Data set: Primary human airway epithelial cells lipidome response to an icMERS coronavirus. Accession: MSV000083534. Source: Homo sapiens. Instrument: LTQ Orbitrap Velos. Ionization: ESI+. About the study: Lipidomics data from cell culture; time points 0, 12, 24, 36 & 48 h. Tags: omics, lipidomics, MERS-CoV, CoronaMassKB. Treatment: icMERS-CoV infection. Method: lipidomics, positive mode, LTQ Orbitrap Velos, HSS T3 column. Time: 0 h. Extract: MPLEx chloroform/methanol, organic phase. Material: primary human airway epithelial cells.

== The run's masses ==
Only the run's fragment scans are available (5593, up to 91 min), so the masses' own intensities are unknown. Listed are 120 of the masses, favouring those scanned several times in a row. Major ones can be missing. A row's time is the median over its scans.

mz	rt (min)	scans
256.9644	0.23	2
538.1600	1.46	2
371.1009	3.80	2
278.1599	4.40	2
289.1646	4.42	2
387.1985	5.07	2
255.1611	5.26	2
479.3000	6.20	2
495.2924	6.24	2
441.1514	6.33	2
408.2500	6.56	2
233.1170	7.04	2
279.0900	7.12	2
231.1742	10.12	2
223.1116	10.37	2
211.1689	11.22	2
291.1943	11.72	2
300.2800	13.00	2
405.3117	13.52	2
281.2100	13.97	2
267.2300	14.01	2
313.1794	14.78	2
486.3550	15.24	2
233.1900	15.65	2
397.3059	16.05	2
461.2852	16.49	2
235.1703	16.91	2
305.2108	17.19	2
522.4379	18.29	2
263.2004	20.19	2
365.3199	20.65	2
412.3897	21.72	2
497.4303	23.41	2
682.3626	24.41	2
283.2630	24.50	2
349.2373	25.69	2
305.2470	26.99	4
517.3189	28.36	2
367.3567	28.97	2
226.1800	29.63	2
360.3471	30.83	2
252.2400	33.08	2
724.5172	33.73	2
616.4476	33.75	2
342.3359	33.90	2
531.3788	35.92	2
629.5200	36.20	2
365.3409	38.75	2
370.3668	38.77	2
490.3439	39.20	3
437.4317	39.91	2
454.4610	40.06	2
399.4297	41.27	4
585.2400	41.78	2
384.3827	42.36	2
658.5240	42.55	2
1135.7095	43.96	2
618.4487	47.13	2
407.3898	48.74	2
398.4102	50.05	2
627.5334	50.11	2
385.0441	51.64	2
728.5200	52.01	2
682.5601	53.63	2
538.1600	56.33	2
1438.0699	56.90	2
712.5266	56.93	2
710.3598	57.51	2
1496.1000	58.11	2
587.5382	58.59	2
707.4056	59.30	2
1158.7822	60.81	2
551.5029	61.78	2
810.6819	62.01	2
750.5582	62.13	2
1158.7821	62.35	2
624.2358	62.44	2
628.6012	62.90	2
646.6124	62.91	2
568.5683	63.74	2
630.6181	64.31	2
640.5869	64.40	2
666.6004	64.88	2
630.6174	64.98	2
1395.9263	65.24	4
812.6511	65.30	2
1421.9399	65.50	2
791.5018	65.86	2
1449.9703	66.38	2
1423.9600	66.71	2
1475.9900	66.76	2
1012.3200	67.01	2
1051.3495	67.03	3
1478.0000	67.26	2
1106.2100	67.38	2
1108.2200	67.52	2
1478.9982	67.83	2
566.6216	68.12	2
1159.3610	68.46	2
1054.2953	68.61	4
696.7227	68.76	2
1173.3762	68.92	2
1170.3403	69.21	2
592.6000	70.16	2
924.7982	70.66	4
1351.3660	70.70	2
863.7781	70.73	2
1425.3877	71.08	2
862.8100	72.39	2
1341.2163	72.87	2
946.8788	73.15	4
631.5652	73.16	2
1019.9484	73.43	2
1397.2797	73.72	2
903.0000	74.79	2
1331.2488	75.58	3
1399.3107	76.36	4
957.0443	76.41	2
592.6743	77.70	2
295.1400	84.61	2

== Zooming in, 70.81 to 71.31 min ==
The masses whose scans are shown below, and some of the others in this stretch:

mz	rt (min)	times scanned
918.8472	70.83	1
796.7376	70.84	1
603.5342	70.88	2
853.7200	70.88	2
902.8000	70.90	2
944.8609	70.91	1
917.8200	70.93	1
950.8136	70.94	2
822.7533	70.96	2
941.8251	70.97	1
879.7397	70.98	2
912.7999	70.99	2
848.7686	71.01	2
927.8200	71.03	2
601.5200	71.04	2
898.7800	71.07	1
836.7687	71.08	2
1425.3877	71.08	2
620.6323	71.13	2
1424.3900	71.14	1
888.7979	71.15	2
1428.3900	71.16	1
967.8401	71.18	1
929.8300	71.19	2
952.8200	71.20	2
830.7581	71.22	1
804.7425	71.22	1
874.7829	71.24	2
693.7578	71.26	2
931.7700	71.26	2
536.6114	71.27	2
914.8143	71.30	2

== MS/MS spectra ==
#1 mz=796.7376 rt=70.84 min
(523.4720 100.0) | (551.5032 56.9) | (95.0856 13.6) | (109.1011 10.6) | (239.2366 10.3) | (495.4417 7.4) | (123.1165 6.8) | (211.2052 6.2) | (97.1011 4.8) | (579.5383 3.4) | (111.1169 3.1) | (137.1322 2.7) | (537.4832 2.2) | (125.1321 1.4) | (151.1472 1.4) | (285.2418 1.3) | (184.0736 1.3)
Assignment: triacylglycerol; TG 46:0; C49H94O6; [M+NH4]+.

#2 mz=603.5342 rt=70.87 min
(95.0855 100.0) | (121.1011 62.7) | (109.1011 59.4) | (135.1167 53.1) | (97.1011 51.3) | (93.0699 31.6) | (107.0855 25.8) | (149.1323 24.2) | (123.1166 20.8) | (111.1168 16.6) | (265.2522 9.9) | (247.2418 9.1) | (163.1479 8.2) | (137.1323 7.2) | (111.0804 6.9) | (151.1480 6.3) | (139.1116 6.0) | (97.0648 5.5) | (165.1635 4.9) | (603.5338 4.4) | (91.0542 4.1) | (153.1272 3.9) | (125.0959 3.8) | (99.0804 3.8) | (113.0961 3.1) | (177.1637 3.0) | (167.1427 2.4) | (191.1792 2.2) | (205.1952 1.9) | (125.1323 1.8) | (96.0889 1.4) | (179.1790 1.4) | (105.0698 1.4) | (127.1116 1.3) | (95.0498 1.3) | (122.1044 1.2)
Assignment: Composition C39H71O4+; not identified further.

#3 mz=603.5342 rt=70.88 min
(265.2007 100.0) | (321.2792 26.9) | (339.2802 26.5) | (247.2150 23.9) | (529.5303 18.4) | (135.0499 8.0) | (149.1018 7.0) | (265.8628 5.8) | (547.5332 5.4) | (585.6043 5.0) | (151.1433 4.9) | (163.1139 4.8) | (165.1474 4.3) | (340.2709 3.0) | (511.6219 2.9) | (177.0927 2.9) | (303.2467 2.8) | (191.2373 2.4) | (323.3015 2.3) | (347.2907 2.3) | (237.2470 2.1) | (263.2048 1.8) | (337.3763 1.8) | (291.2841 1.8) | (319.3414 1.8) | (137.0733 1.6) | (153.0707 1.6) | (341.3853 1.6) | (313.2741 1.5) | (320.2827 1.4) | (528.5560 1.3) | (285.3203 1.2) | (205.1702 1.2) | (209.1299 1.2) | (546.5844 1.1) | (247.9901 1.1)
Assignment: Composition C39H71O4+; not identified further. This scan alone may not settle the call.

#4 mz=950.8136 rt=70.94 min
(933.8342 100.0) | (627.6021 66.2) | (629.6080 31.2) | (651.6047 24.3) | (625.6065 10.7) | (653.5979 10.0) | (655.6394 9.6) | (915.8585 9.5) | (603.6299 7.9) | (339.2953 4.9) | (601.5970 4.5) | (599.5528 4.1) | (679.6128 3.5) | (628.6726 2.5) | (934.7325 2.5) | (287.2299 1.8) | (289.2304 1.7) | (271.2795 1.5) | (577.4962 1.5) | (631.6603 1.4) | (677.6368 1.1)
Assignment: Fragments: 651.6047 C45H79O2+, 629.6080 C39H81O5+. Ion formula probably C61H108NO6+.

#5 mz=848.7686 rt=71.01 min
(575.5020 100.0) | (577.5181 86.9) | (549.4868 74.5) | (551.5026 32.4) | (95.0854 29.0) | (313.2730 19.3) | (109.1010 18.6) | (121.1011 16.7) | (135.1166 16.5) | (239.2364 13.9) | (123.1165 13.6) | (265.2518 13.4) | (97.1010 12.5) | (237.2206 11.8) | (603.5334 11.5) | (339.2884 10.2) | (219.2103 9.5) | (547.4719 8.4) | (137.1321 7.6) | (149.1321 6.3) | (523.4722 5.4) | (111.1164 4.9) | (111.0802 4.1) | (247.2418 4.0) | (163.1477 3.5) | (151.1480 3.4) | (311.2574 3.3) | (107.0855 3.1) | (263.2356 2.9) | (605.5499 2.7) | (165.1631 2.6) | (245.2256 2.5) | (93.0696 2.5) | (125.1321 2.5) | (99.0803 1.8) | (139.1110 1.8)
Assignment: triacylglycerol; TG 50:2; C53H98O6; [M+NH4]+.

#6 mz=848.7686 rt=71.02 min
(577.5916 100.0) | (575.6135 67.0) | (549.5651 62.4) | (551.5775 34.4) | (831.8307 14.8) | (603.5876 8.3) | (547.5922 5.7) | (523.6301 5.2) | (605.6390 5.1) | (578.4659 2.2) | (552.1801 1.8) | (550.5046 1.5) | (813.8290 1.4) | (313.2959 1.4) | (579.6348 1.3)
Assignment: Ion formula probably C53H102NO6+.

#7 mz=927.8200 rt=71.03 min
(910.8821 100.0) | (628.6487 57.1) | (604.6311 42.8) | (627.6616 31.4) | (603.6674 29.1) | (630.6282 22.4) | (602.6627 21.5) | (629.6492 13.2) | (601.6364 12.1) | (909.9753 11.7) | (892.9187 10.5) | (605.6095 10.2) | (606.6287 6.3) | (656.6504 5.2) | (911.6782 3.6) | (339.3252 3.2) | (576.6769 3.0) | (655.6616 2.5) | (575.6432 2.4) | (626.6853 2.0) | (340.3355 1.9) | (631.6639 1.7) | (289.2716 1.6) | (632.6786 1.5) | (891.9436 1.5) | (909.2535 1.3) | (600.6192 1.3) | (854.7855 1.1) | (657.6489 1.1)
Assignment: Ion formula probably C59H108NO6+. What was isolated is the M+1 isotope of that ion.

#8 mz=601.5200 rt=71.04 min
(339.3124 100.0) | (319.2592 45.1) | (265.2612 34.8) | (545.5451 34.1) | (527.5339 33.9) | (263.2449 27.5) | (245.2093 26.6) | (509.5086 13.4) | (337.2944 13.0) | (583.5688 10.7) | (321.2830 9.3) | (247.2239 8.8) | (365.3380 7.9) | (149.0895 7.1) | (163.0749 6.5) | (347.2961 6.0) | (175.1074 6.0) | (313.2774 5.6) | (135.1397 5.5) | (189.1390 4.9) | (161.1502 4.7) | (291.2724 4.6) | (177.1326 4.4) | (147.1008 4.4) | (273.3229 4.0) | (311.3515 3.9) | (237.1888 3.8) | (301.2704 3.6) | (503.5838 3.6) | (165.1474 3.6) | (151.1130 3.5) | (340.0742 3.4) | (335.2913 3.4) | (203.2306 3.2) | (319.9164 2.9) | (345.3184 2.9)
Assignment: Ion formula probably C39H69O4+. This scan alone may not settle the call. Much of the strong signal is not assigned to this ion.

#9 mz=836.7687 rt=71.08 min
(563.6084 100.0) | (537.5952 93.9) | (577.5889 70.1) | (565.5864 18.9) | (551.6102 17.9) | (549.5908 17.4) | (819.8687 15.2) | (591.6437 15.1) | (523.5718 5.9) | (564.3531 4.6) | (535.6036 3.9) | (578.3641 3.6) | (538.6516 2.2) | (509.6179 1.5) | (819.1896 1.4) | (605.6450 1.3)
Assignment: Composition C52H102NO6+; not identified further. This scan alone may not settle the call.

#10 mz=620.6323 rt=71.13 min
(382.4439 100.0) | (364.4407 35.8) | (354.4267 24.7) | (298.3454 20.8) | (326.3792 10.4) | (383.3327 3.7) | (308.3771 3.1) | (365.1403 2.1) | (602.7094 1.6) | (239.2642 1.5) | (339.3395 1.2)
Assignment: Composition C41H82NO2+; not identified further. This scan alone may not settle the call.

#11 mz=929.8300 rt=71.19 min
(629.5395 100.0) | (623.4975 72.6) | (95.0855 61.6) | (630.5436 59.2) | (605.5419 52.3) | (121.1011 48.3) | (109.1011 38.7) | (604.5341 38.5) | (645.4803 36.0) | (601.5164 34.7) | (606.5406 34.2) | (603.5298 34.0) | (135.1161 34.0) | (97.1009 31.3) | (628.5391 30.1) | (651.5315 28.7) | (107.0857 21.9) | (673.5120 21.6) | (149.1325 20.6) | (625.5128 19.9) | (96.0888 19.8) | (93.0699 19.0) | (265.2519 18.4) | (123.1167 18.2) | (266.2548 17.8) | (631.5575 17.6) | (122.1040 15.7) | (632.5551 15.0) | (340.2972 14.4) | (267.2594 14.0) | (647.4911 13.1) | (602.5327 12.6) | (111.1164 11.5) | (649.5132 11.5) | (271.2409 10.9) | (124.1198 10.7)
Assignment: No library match. No confident formula. By mass alone: 135.1161 C10H15+, 121.1011 C9H13+, 109.1011 C8H13+, 97.1009 C7H13+, 95.0855 C7H11+.

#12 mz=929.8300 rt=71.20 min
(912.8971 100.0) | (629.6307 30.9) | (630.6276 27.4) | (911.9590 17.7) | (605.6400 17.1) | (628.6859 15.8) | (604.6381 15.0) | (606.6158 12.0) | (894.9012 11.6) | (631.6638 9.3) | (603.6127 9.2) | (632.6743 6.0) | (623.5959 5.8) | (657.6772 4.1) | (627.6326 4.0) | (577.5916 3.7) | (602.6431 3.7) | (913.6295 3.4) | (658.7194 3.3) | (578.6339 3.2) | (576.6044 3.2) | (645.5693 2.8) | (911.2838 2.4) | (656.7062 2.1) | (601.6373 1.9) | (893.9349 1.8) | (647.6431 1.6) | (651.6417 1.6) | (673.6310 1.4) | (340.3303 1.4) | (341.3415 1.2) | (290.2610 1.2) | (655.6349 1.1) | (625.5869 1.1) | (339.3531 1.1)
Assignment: Ion formula probably C58H109N2O6+. This ion alone may not settle the call.

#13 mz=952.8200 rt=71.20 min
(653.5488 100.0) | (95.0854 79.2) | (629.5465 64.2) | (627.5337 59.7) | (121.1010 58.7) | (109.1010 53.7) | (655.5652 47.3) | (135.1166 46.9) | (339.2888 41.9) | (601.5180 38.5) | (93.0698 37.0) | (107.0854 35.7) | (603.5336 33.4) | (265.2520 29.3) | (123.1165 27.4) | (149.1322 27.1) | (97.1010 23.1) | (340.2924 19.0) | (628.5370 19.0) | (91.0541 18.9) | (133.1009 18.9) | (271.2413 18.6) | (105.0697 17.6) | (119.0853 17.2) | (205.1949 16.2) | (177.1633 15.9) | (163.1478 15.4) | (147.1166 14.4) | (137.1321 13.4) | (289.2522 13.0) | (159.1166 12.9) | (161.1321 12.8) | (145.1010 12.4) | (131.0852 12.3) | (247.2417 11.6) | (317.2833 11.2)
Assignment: Ion formula probably C61H108NO6+. What was isolated is the M+2 isotope of that ion.

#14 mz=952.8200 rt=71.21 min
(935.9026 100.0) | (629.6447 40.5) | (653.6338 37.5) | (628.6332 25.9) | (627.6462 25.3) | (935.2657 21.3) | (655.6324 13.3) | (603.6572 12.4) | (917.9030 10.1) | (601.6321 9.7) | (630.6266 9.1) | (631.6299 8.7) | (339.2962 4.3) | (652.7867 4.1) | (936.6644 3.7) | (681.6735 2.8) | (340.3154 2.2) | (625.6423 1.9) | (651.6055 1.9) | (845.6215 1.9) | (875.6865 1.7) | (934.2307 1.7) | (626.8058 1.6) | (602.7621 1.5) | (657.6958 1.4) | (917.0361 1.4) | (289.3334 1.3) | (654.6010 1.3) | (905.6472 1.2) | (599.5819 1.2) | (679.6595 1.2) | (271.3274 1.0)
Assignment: Ion formula probably C61H108NO6+. What was isolated is the M+2 isotope of that ion.

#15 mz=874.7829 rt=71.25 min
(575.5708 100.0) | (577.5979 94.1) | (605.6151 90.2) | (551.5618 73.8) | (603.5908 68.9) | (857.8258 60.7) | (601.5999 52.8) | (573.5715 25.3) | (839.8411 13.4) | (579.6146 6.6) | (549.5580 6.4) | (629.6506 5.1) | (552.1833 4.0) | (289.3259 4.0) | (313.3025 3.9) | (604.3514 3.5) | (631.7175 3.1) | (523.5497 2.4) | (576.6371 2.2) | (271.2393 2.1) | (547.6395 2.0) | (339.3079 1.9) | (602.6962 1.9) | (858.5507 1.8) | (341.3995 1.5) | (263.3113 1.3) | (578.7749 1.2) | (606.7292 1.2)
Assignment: Ion formula probably C55H104NO6+.

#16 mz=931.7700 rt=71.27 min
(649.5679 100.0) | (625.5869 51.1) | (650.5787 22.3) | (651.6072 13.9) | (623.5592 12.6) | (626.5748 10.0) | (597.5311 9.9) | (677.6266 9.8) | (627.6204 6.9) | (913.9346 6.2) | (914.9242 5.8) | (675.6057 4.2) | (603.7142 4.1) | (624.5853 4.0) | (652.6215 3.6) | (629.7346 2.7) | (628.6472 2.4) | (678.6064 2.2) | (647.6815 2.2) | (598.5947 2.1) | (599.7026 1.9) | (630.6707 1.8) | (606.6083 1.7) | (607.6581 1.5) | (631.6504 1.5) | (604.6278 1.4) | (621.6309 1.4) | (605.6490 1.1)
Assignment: Composition C59H104NaO6+; not identified further. This scan alone may not settle the call.

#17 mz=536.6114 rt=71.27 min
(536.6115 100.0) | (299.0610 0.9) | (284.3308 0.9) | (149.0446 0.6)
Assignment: Ion formula probably C37H78N+.

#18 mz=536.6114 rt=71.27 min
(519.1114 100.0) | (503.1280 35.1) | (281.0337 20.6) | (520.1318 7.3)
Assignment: Ion formula probably C37H78N+.

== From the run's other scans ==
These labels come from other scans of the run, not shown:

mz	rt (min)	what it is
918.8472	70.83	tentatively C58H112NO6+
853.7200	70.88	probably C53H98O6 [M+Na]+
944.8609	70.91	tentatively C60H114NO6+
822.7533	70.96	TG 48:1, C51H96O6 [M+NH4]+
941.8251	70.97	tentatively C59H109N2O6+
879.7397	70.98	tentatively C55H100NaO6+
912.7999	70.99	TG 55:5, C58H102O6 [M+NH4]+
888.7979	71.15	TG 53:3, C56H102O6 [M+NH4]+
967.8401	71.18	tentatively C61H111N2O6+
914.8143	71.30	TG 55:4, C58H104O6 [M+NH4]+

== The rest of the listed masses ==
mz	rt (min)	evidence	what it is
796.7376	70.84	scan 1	TG 46:0, C49H94O6 [M+NH4]+
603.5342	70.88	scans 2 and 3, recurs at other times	C39H71O4+ (perhaps background, or a peak's tail)
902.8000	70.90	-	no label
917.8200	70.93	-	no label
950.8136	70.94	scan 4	tentatively C61H108NO6+
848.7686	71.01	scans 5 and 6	TG 50:2, C53H98O6 [M+NH4]+
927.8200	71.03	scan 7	perhaps an isotope peak of C59H108NO6+
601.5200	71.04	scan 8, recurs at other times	tentatively C39H69O4+ (the spectrum may be mixed) (perhaps background, or a peak's tail)
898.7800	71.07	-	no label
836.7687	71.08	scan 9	probably C52H102NO6+
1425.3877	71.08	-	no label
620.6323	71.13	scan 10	probably C41H82NO2+
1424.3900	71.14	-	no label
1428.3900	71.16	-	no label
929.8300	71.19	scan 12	tentatively C58H109N2O6+
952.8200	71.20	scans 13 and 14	perhaps an isotope peak of C61H108NO6+
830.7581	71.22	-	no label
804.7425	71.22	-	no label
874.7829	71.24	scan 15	tentatively C55H104NO6+
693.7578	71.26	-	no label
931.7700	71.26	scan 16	probably C59H104NaO6+
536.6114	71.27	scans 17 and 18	tentatively C37H78N+